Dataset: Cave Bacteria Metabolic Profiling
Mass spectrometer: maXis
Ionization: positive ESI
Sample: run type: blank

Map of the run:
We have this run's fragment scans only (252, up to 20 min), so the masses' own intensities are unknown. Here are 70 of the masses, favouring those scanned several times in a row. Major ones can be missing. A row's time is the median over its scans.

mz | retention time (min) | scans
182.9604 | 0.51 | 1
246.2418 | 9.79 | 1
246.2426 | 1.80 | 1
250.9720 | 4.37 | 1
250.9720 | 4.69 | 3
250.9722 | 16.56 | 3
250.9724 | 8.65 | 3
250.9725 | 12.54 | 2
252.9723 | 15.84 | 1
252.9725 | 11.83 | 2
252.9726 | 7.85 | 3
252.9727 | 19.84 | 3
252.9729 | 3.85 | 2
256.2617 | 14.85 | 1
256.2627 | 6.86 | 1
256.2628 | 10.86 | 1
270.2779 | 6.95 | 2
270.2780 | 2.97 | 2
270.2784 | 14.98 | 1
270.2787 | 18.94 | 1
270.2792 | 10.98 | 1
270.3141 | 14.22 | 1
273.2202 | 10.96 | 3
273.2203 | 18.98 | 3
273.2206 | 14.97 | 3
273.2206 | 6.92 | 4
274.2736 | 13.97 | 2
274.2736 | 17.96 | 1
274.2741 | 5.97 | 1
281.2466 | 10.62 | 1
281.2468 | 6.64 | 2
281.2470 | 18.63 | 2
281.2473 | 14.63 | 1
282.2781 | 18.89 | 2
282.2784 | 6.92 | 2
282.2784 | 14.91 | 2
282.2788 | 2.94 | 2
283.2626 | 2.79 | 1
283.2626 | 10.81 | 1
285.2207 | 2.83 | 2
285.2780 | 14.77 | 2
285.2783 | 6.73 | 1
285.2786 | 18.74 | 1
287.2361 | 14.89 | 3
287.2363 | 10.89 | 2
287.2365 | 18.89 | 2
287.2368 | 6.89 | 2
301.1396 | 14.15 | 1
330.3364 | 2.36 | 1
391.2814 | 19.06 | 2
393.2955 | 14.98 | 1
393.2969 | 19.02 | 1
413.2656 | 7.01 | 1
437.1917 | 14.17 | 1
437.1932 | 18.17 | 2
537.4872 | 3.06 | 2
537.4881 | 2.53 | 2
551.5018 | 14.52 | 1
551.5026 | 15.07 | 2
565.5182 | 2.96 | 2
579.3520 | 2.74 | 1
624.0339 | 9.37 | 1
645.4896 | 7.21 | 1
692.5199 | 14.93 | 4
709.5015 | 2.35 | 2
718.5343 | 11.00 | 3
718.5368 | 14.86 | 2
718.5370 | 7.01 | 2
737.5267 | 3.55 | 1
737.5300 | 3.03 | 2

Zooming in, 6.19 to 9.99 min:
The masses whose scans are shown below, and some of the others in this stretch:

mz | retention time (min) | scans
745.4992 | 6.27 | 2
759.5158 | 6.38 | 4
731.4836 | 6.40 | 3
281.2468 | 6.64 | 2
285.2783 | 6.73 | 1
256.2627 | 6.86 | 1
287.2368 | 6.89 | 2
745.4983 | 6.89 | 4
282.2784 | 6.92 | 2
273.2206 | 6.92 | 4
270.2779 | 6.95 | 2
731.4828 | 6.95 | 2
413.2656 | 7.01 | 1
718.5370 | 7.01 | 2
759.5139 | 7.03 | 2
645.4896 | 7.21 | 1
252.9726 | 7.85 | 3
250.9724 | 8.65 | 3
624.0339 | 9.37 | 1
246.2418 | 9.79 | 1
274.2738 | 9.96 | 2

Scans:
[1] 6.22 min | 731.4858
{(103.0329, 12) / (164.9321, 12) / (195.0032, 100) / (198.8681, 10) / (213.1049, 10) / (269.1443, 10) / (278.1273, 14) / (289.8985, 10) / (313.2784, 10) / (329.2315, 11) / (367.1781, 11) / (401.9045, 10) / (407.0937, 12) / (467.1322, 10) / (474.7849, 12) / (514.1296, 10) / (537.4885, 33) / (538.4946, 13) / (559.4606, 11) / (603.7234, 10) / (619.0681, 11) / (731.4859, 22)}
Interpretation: Best ion formula, uncertain: C37H73NaO10P+.

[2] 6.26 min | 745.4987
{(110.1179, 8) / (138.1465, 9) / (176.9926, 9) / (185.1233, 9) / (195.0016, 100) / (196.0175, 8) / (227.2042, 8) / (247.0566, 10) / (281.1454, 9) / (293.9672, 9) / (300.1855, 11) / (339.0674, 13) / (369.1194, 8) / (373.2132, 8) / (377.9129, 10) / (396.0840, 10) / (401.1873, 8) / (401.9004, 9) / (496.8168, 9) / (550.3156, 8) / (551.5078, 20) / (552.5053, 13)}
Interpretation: Best ion formula, uncertain: C38H75NaO10P+.
Peak formulas, by exact mass:
176.9926 = C3H7NaO5P+

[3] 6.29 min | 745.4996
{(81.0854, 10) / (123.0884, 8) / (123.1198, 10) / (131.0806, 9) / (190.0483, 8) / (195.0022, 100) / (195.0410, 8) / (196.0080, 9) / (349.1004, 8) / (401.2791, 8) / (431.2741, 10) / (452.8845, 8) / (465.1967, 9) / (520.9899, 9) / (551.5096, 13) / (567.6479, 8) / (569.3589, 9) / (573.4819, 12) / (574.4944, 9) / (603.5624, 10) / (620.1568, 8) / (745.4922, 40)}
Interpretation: Best ion formula, uncertain: C38H75NaO10P+.
Peak formulas, by exact mass:
745.4922 = C38H75NaO10P+ (precursor)
603.5624 = C36H75O6+
569.3589 = C29H55NaO7P+
551.5096 = C35H67O4+
431.2741 = C19H44O8P+
195.0022 = C3H9NaO6P+

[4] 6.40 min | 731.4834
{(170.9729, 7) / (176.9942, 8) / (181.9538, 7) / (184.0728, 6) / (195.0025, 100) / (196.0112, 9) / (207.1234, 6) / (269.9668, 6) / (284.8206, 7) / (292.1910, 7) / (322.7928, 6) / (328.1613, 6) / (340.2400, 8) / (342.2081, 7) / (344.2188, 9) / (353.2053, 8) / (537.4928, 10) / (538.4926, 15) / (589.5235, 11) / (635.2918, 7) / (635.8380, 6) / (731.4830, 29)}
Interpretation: Likely formula C37H73O10P ([M+Na]+, ion C37H73NaO10P+). Likely class: Glycerophospholipids.
Peak formulas, by exact mass:
731.4830 = C37H73NaO10P+ (precursor)
589.5235 = C36H70NaO4+
537.4928 = C34H65O4+
207.1234 = C9H19O5+
195.0025 = C3H9NaO6P+

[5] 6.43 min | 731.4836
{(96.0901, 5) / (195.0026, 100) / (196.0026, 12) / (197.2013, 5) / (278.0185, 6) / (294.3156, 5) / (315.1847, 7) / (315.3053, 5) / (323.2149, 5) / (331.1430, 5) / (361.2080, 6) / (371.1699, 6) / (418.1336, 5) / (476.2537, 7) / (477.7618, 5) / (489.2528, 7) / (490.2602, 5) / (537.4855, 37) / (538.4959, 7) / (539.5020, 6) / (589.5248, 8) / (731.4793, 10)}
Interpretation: Likely formula C37H73O10P ([M+Na]+, ion C37H73NaO10P+). Likely class: Glycerophospholipids.
Peak formulas, by exact mass:
731.4793 = C37H73NaO10P+ (precursor)
195.0026 = C3H9NaO6P+

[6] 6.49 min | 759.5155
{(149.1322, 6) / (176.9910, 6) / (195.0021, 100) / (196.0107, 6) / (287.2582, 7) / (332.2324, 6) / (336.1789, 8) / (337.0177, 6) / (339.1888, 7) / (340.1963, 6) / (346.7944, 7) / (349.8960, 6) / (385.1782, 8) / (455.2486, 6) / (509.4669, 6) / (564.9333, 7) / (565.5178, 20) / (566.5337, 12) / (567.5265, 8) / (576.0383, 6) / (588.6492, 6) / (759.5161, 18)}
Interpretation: Best ion formula, uncertain: C39H77NaO10P+.
Peak formulas, by exact mass:
759.5161 = C39H77NaO10P+ (precursor)
455.2486 = C22H41NaO6P+
287.2582 = C17H35O3+
195.0021 = C3H9NaO6P+
149.1322 = C11H17+

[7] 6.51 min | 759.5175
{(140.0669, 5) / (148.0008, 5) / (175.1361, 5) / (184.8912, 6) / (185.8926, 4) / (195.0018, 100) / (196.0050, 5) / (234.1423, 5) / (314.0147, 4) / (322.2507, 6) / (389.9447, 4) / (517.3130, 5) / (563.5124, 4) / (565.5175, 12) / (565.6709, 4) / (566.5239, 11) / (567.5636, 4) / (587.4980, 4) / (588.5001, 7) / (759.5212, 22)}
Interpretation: Best ion formula, uncertain: C39H77NaO10P+.
Peak formulas, by exact mass:
759.5212 = C39H77NaO10P+ (precursor)
517.3130 = C23H50O10P+

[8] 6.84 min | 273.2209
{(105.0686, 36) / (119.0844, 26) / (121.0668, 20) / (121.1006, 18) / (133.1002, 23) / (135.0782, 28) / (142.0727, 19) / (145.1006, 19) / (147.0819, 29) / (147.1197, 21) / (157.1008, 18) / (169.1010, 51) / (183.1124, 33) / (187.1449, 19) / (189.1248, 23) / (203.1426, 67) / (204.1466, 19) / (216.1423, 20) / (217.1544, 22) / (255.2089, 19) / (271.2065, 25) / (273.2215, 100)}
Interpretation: The ion is C19H29O+.

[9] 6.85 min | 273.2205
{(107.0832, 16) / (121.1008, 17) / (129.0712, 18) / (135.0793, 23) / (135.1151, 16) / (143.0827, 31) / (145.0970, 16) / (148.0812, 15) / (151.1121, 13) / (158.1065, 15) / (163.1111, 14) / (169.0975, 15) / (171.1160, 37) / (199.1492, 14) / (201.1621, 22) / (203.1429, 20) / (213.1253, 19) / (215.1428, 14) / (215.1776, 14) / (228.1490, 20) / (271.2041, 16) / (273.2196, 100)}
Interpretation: The ion is C19H29O+. A better scan would help confirm this.

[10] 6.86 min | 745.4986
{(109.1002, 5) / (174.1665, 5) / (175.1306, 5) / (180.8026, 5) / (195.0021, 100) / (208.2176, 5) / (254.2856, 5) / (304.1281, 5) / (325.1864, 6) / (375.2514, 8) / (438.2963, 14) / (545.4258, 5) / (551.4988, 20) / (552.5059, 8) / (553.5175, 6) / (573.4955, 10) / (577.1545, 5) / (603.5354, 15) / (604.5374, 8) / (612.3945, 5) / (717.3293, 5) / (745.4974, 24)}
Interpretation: Best ion formula, uncertain: C38H75NaO10P+.
Peak formulas, by exact mass:
745.4974 = C38H75NaO10P+ (precursor)
603.5354 = C37H72NaO4+
573.4955 = C34H70O4P+
545.4258 = C29H63NaO5P+
195.0021 = C3H9NaO6P+

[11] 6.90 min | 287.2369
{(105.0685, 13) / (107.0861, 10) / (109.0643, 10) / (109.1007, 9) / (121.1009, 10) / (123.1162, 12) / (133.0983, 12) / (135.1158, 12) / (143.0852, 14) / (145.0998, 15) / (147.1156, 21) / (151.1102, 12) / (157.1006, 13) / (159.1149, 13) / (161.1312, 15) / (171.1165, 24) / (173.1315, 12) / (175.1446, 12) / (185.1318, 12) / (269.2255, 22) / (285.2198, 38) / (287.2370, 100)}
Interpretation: The ion is C20H31O+.
Peak formulas, by exact mass:
287.2370 = C20H31O+ (precursor)
269.2255 = C20H29+ (loss of H2O)
185.1318 = C14H17+
173.1315 = C13H17+
171.1165 = C13H15+
161.1312 = C12H17+
157.1006 = C12H13+
151.1102 = C10H15O+
147.1156 = C11H15+
145.0998 = C11H13+
143.0852 = C11H11+
135.1158 = C10H15+
123.1162 = C9H15+
121.1009 = C9H13+
109.1007 = C8H13+
109.0643 = C7H9O+
107.0861 = C8H11+
105.0685 = C8H9+

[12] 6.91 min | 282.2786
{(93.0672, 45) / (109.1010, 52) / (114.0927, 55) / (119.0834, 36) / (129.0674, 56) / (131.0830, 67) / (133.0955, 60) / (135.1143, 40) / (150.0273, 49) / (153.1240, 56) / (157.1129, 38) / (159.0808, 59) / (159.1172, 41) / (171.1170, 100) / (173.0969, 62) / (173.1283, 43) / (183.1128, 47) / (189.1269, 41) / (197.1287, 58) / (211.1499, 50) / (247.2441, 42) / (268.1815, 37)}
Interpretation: Best ion formula, uncertain: C18H36NO+. A better scan would help confirm this. Some main peaks are unassigned, so the spectrum may be mixed.

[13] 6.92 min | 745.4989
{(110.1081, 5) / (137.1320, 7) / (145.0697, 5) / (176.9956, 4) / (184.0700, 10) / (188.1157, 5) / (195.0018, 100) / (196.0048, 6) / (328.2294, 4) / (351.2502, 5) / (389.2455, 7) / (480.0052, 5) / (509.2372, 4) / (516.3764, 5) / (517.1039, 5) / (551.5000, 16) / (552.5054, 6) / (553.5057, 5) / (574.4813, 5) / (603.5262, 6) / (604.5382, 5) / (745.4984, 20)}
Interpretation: Best ion formula, uncertain: C38H75NaO10P+.

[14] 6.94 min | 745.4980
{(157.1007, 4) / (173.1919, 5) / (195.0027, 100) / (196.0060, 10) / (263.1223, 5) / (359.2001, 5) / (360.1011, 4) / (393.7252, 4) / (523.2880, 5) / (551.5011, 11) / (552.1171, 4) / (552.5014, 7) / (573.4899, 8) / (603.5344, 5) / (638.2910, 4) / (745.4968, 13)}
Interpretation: Likely formula C38H75O10P ([M+Na]+, ion C38H75NaO10P+). Likely class: Glycerophospholipids.
Peak formulas, by exact mass:
745.4968 = C38H75NaO10P+ (precursor)
603.5344 = C37H72NaO4+
195.0027 = C3H9NaO6P+
173.1919 = C11H25O+

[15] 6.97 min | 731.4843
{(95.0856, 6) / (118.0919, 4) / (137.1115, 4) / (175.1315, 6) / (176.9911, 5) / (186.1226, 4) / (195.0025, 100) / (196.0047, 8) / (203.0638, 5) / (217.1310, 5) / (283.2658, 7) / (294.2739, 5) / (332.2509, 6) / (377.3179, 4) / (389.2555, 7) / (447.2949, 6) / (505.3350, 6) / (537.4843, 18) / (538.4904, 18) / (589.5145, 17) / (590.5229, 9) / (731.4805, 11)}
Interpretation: Likely formula C37H73O10P ([M+Na]+, ion C37H73NaO10P+).
Peak formulas, by exact mass:
731.4805 = C37H73NaO10P+ (precursor)
283.2658 = C18H35O2+
195.0025 = C3H9NaO6P+
175.1315 = C9H19O3+
95.0856 = C7H11+

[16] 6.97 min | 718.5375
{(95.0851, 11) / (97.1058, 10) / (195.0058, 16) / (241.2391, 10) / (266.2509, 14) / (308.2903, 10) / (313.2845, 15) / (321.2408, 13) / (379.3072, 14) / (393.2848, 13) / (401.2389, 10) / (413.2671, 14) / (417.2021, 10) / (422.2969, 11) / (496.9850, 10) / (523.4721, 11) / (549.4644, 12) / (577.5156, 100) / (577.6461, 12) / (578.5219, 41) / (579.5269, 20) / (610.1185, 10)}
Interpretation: Fragments are those of a phosphatidylethanolamine. Mass fits PE 34:1, C39H76NO8P, as [M+H]+. Sum composition; the individual chains are not resolved.
Peak formulas, by exact mass:
577.5156 = C37H69O4+
523.4721 = C33H63O4+
413.2671 = C19H42O7P+
321.2408 = C20H33O3+
266.2509 = C17H32NO+
95.0851 = C7H11+

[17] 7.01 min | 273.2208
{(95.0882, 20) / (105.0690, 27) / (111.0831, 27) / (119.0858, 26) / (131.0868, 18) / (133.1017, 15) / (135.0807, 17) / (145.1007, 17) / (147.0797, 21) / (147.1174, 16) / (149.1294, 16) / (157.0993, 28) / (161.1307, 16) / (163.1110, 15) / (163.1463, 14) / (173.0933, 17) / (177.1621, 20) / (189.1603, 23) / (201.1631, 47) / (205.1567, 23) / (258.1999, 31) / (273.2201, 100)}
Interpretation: Best ion formula, uncertain: C19H29O+.
Peak formulas, by exact mass:
273.2201 = C19H29O+ (precursor)
205.1567 = C14H21O+ (loss of C5H8)
201.1631 = C15H21+ (loss of C4H8O)
177.1621 = C13H21+ (loss of C6H8O)
163.1463 = C12H19+
163.1110 = C11H15O+
161.1307 = C12H17+
147.1174 = C11H15+
147.0797 = C10H11O+
145.1007 = C11H13+
135.0807 = C9H11O+
133.1017 = C10H13+
131.0868 = C10H11+
119.0858 = C9H11+
105.0690 = C8H9+

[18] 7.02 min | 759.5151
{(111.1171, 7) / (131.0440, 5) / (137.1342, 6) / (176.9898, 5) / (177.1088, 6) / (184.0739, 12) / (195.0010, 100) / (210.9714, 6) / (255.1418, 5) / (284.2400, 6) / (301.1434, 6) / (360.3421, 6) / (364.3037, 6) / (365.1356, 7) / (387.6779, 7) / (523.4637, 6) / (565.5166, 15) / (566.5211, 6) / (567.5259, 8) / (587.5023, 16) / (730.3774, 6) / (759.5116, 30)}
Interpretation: Likely formula C39H77O10P ([M+Na]+, ion C39H77NaO10P+). Likely class: Glycerophospholipids.
Peak formulas, by exact mass:
759.5116 = C39H77NaO10P+ (precursor)
255.1418 = C10H23O7+
137.1342 = C10H17+
111.1171 = C8H15+

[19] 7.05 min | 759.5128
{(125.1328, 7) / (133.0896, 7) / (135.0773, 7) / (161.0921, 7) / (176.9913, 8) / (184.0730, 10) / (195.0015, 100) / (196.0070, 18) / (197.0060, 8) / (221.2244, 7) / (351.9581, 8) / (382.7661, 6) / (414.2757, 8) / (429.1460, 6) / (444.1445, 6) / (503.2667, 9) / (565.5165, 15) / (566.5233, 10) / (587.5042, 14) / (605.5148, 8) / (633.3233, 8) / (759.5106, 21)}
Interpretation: Best ion formula, uncertain: C39H77NaO10P+.
Peak formulas, by exact mass:
759.5106 = C39H77NaO10P+ (precursor)
176.9913 = C3H7NaO5P+
161.0921 = C9H14NaO+
135.0773 = C7H12NaO+
125.1328 = C9H17+

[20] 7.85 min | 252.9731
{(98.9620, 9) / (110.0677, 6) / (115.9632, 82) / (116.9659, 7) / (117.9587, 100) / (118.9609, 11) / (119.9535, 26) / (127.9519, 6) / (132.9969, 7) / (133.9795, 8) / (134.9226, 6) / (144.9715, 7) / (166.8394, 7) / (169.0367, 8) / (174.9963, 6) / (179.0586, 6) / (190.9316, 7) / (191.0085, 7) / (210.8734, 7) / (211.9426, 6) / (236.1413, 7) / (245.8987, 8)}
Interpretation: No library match. Tentative formulas, best first: C9H5N2O3S2+, score 0.11.

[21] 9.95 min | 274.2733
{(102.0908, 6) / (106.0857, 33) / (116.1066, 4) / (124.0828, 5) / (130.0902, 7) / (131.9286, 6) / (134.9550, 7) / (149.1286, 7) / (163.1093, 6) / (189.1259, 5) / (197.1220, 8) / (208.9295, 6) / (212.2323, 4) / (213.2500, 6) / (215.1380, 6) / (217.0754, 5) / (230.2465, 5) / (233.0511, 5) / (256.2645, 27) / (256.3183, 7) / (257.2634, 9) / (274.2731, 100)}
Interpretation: Best ion formula, uncertain: C16H36NO2+.

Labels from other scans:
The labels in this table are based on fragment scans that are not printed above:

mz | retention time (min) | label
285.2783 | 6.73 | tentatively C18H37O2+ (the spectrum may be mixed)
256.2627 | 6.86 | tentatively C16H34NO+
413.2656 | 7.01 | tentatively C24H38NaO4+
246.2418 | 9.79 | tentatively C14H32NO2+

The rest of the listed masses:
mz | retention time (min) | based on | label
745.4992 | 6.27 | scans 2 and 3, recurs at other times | tentatively C38H75NaO10P+ (perhaps background, or a peak's tail)
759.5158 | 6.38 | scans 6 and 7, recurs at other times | tentatively C39H77NaO10P+ (perhaps background, or a peak's tail)
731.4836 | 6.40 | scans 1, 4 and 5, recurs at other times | probably C37H73O10P [M+Na]+ (perhaps background, or a peak's tail)
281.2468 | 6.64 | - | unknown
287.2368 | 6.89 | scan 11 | C20H31O+
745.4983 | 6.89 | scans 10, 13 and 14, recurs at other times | probably C38H75O10P [M+Na]+ (perhaps background, or a peak's tail)
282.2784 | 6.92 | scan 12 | tentatively C18H36NO+ (the spectrum may be mixed)
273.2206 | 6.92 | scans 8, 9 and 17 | probably C19H29O+
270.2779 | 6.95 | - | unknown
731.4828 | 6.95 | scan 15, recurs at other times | probably C37H73O10P [M+Na]+ (perhaps background, or a peak's tail)
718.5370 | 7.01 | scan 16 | PE 34:1, C39H76NO8P [M+H]+
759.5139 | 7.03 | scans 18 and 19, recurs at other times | probably C39H77O10P [M+Na]+ (perhaps background, or a peak's tail)
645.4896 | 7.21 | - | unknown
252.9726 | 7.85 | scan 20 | unknown
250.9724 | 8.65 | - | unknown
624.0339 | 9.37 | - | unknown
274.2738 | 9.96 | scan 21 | tentatively C16H36NO2+